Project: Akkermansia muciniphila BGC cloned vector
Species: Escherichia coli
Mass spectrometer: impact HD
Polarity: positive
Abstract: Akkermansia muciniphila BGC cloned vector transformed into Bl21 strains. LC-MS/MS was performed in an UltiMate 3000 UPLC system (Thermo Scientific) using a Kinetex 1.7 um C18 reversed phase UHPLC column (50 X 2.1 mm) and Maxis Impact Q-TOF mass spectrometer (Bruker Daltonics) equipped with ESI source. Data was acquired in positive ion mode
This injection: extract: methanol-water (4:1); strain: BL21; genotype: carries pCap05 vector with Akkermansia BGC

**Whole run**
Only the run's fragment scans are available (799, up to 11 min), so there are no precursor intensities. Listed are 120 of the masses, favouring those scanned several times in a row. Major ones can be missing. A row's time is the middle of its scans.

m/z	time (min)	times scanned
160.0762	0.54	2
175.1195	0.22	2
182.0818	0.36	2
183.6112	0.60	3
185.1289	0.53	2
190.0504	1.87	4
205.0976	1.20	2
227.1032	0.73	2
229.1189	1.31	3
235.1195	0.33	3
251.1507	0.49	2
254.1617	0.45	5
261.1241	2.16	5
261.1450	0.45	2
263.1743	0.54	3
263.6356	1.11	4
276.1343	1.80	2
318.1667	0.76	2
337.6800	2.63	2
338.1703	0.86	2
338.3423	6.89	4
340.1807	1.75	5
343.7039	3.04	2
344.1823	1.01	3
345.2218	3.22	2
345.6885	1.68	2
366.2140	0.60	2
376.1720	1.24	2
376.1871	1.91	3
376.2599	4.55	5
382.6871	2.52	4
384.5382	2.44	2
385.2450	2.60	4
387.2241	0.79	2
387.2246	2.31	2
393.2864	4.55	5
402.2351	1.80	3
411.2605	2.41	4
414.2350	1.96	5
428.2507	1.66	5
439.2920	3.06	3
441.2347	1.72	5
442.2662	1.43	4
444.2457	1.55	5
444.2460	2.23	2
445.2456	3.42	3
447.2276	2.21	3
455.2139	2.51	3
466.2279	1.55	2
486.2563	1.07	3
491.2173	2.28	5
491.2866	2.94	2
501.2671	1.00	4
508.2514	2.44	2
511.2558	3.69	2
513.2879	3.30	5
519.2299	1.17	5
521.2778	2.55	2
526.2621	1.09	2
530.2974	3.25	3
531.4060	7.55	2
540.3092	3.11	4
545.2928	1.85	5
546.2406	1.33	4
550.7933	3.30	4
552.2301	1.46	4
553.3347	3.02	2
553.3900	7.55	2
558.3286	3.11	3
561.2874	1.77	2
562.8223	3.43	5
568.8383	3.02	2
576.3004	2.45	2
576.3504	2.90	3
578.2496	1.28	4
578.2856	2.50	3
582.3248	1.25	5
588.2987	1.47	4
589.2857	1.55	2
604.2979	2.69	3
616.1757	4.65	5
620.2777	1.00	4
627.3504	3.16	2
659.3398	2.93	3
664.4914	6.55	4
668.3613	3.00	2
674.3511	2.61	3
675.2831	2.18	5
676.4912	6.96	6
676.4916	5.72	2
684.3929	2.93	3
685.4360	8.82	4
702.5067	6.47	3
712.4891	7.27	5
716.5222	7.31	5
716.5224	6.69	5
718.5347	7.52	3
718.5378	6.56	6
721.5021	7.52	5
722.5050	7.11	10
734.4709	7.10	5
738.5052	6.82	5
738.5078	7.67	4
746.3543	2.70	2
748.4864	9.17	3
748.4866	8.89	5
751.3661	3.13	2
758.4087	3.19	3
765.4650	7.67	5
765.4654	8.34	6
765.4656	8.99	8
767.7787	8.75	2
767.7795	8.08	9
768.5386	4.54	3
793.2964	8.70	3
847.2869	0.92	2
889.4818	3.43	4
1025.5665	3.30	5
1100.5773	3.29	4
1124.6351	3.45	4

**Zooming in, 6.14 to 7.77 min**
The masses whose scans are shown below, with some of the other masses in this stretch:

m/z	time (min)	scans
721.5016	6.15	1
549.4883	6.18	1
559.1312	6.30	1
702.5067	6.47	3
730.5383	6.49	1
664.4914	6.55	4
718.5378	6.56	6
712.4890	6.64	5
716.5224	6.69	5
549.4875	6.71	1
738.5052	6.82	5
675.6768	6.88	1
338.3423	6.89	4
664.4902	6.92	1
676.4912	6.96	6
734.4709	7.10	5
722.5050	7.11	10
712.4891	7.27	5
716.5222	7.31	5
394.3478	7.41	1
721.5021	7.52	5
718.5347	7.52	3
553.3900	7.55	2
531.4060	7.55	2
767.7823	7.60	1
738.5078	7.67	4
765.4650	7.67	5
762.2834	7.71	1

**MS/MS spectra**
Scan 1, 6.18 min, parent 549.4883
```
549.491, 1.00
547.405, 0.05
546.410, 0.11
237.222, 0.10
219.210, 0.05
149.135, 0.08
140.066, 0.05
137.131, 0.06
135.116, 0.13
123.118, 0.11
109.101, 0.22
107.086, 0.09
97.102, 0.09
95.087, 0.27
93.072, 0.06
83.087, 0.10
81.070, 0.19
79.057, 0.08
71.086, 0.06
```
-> Fragments with one fitting formula: 123.118 C9H15+, 109.101 C8H13+, 107.086 C8H11+, 97.102 C7H13+, 81.070 C6H9+.

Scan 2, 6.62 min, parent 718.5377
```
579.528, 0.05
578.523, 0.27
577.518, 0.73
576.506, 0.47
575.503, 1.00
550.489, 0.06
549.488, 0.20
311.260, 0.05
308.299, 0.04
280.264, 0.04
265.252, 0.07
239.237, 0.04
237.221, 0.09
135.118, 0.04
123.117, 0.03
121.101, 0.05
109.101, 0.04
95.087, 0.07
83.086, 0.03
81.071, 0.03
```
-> Level 3: PE 34:1 | C39H76NO8P | [M+H]+.
Assigned peaks: 95.087 C7H11+; 109.101 C8H13+; 121.101 C9H13+; 239.237 C16H31O+; 280.264 C18H34NO+; 311.260 C19H35O3+

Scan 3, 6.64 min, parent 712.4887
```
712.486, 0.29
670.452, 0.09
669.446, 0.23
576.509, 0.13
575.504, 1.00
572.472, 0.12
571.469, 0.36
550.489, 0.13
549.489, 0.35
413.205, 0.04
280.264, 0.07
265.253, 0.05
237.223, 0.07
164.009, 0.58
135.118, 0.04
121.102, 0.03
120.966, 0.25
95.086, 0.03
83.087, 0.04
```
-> Likely formula C37H72NO8P ([M+Na]+, ion C37H72NNaO8P+).
Assigned peaks: 164.009 C2H8NNaO4P+; 237.223 C16H29O+; 280.264 C18H34NO+; 575.504 C35H68NaO4+; 712.486 C37H72NNaO8P+ precursor

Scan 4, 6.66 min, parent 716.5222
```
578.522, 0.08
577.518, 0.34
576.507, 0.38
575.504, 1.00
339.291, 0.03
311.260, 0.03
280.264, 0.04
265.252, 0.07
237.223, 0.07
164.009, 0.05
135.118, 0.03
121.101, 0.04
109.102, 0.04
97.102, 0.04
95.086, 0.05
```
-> [M+H]+ of PE 34:2, C39H74NO8P (rule-based lipid annotation).
Assigned peaks: 95.086 C7H11+; 121.101 C9H13+; 237.223 C16H29O+; 280.264 C18H34NO+; 575.504 C37H67O4+

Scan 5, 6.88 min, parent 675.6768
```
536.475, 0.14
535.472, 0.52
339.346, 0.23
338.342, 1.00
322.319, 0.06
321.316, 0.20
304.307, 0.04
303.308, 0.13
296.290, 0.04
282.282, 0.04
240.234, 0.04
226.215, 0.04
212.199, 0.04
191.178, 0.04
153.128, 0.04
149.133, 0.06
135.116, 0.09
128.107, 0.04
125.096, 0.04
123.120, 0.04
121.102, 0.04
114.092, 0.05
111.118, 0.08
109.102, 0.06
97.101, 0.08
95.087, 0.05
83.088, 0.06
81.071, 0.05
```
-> The ion is C44H87N2O2+.
Assigned peaks: 81.071 C6H9+; 95.087 C7H11+; 97.101 C7H13+; 109.102 C8H13+; 111.118 C8H15+; 114.092 C6H12NO+; 128.107 C7H14NO+; 149.133 C11H17+; 153.128 C10H17O+; 321.316 C22H41O+; 338.342 C22H44NO+

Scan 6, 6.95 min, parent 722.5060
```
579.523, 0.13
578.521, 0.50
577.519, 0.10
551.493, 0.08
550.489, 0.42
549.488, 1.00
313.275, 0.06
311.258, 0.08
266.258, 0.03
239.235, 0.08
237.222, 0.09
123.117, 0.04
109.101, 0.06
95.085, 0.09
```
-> Fragments with one fitting formula: 109.101 C8H13+, 95.085 C7H11+.

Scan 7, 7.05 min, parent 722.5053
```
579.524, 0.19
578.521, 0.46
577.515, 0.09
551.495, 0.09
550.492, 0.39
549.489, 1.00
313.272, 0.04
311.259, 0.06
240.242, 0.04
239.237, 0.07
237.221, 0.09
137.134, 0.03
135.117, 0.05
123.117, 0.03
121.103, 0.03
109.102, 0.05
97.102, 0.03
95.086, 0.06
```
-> Best ion formula, uncertain: C38H74O10P+.

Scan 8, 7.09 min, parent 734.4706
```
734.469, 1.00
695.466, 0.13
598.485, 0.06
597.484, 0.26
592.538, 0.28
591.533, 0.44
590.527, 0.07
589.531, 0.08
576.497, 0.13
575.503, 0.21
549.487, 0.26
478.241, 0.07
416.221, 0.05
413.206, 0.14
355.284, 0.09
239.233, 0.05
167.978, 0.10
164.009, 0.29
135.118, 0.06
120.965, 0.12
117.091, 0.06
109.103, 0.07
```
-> Fragments with one fitting formula: 135.118 C10H15+, 117.091 C6H13O2+.

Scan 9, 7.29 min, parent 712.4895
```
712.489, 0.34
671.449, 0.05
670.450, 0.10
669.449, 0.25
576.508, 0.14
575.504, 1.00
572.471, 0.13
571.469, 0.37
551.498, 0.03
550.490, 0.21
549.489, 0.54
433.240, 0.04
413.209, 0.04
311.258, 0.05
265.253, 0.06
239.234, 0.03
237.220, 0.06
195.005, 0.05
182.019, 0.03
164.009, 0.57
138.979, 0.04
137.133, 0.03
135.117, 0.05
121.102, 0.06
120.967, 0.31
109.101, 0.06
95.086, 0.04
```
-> Likely formula C37H72NO8P ([M+Na]+, ion C37H72NNaO8P+).
Assigned peaks: 109.101 C8H13+; 121.102 C9H13+; 135.117 C10H15+; 164.009 C2H8NNaO4P+; 237.220 C14H30NaO+; 265.253 C18H33O+; 311.258 C19H35O3+; 413.209 C19H35NaO6P+; 575.504 C35H68NaO4+; 669.449 C35H67NaO8P+ (loss of C2H5N); 712.489 C37H72NNaO8P+ precursor

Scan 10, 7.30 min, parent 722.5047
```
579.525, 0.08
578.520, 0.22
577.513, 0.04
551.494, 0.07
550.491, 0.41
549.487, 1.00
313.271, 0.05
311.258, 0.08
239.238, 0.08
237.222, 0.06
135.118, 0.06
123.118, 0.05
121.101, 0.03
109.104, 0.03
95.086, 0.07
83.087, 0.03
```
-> Fragments with one fitting formula: 135.118 C10H15+, 95.086 C7H11+.

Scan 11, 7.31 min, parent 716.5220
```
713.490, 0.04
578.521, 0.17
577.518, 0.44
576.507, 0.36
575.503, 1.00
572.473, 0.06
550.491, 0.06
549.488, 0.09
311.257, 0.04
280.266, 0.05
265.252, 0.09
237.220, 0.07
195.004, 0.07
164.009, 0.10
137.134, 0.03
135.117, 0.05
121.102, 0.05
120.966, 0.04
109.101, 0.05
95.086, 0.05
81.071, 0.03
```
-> Lipid: PE 34:2 (C39H74NO8P, [M+H]+). Only the total of carbons and double bonds is known.
Assigned peaks: 95.086 C7H11+; 109.101 C8H13+; 121.102 C9H13+; 135.117 C10H15+; 549.488 C35H65O4+

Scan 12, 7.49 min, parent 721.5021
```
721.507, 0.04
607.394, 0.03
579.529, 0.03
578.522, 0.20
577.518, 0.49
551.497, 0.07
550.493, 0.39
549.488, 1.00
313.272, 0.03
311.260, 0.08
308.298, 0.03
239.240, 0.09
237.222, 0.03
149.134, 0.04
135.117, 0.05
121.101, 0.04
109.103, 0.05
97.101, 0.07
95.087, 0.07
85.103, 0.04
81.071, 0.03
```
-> The ion is C38H74O10P+. Another ion of the same compound would help confirm this.

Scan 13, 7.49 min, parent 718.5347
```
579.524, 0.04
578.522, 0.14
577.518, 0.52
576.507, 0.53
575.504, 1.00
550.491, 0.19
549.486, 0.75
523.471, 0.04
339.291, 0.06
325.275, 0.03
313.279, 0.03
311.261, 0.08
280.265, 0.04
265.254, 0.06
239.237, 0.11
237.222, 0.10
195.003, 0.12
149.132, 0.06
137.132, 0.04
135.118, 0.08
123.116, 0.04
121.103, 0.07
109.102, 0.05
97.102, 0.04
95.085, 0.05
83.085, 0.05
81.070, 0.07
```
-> Neutral losses: C2H8NO4P to 577.518. Fragments with one fitting formula: 81.070 C6H9+.

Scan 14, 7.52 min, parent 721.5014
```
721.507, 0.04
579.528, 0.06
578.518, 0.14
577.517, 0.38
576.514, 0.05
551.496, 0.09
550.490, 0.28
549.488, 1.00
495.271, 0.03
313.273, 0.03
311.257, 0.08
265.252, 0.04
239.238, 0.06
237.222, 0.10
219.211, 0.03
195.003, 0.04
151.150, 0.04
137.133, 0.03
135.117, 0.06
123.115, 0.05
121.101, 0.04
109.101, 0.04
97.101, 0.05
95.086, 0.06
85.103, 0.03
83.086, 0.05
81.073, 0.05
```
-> The ion is C38H74O10P+.

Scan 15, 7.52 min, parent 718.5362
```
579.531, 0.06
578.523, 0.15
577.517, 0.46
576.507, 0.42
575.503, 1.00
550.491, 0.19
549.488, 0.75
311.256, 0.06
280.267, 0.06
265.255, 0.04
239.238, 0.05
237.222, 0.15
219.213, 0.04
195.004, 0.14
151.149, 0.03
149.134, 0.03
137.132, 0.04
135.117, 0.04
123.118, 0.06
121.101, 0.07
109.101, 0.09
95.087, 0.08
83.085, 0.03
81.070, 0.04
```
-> The ion is C39H77NO8P+.

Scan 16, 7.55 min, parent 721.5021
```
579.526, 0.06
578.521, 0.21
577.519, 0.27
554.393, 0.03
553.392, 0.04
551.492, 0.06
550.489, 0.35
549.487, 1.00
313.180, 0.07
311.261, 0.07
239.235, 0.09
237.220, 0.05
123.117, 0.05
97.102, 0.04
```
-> The ion is C38H74O10P+.

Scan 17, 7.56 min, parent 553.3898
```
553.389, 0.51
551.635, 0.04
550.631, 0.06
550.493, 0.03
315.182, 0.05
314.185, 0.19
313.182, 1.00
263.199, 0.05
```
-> Likely formula C30H58O5S ([M+Na]+, ion C30H58NaO5S+).
Chance of each structure for C30H58O5S [M+Na]+: Didodecyl 3,3'-sulphinylbispropionate, CCCCCCCCCCCCOC(=O)CC[S+]([O-])CCC(=O)OCCCCCCCCCCCC 37%; not listed 63%
Assigned peaks: 263.199 C15H28NaO2+; 313.182 C15H30NaO3S+; 553.389 C30H58NaO5S+ precursor

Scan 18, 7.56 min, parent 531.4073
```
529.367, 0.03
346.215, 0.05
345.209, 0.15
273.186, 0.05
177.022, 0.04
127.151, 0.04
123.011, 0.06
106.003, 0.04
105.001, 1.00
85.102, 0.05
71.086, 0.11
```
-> Elutes with scan 17, and the two masses fit one molecule, C30H58O5S, as [M+Na]+ there and [M+H]+ here. The ion is then C30H59O5S+.
Chance of each structure for C30H58O5S [M+H]+: Didodecyl 3,3'-sulphinylbispropionate, CCCCCCCCCCCCOC(=O)CC[S+]([O-])CCC(=O)OCCCCCCCCCCCC 44%; CCCCCCCCCCCCOC(=O)CCSCCC(=O)OCCCCCCC(O)CCCCC 4%; CCCCCCCCCCCCOC(=O)CCSCC(O)C(=O)OCCCCCCCCCCCC 3%; CCCCCCCCCCCCOC(=O)CCSCCC(=O)OCCCCCCCCCCCCO (in silico) 3%; not listed 46%
Assigned peaks: 71.086 C5H11+; 85.102 C6H13+; 105.001 C3H5O2S+; 273.186 C18H25O2+

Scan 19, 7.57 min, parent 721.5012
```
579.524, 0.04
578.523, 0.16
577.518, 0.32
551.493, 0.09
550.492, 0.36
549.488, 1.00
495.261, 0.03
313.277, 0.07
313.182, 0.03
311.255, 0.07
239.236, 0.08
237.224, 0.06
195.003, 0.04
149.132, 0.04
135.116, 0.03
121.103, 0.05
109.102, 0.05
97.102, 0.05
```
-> Best ion formula, uncertain: C38H74O10P+.
Assigned peaks: 97.102 C7H13+; 109.102 C8H13+; 121.103 C9H13+; 549.488 C35H65O4+

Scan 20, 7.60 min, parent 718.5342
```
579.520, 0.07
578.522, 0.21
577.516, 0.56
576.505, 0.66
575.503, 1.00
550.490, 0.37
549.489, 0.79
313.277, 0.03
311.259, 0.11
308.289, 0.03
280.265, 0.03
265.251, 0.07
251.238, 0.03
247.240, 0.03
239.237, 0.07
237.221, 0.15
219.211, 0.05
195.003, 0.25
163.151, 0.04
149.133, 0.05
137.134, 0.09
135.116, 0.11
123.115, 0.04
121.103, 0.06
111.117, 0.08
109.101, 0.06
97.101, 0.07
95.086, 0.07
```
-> Neutral losses: C2H8NO4P to 577.516. Fragments with one fitting formula: 149.133 C11H17+, 111.117 C8H15+, 109.101 C8H13+, 95.086 C7H11+.

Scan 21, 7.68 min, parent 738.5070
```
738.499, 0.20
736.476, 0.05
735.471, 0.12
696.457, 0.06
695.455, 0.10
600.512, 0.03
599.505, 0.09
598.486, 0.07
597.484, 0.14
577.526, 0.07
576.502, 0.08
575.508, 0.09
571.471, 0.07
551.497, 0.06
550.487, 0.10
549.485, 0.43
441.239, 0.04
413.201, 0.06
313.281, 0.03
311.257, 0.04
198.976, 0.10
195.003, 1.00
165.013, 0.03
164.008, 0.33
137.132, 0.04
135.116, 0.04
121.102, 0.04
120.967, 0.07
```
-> [M+Na]+ of PE 34:2, C39H74NO8P. Another ion of the same compound would help confirm this.
Assigned peaks: 164.008 C2H8NNaO4P+; 195.003 C3H9NaO6P+; 571.471 C35H64NaO4+; 576.502 C36H66NO4+; 598.486 C38H64NO4+; 599.505 C37H68NaO4+; 695.455 C36H67NNaO8P+•; 738.499 C39H74NNaO8P+ precursor

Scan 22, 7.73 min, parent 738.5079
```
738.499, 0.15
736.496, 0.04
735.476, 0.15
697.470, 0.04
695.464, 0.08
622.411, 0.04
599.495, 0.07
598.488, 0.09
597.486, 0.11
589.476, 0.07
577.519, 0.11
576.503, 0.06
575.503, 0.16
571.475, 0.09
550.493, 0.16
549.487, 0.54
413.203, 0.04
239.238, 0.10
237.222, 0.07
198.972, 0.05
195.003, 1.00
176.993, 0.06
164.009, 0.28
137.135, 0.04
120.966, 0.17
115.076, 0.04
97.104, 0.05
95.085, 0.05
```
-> A weak lead: PE 34:2, C39H74NO8P, [M+Na]+. A better scan would help confirm this.
Assigned peaks: 95.085 C7H11+; 115.076 C6H11O2+; 164.009 C2H8NNaO4P+; 176.993 C3H7NaO5P+; 195.003 C3H9NaO6P+; 237.222 C16H29O+; 239.238 C16H31O+; 549.487 C33H66NaO4+; 571.475 C37H63O4+; 575.503 C35H68NaO4+; 577.519 C35H70NaO4+; 597.486 C37H66NaO4+; 695.464 C37H69NaO8P+ (loss of C2H5N); 738.499 C39H74NNaO8P+ precursor

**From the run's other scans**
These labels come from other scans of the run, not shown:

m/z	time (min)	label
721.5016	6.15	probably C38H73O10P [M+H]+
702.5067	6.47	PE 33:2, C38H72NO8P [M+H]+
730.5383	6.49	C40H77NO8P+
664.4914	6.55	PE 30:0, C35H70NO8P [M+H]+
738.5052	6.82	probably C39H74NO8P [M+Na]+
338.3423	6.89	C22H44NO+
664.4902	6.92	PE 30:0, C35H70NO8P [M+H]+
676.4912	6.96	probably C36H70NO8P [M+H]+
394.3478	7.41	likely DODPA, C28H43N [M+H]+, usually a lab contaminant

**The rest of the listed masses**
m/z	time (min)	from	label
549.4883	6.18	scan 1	unassigned
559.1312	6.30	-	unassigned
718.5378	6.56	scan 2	PE 34:1, C39H76NO8P [M+H]+
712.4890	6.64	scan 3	probably C37H72NO8P [M+Na]+
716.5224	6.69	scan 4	PE 34:2, C39H74NO8P [M+H]+
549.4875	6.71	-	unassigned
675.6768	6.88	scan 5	C44H87N2O2+
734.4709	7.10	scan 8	unassigned
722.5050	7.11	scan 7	perhaps an isotope peak of C38H74O10P+
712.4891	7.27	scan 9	probably C37H72NO8P [M+Na]+
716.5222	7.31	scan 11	PE 34:2, C39H74NO8P [M+H]+
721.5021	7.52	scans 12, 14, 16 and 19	probably C38H74O10P+
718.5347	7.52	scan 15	probably C39H77NO8P+
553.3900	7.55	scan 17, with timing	probably [M+Na]+ of the molecule that gives 531.4060 (C30H58O5S)
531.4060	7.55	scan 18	probably C30H58O5S [M+H]+
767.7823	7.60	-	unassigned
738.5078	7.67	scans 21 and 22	likely PE 34:2, C39H74NO8P [M+Na]+
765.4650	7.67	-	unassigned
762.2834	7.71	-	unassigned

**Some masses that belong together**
- At 7.55 min, 2 masses probably come from one molecule, C30H58O5S: 531.4060 [M+H]+ and 553.3900 [M+Na]+.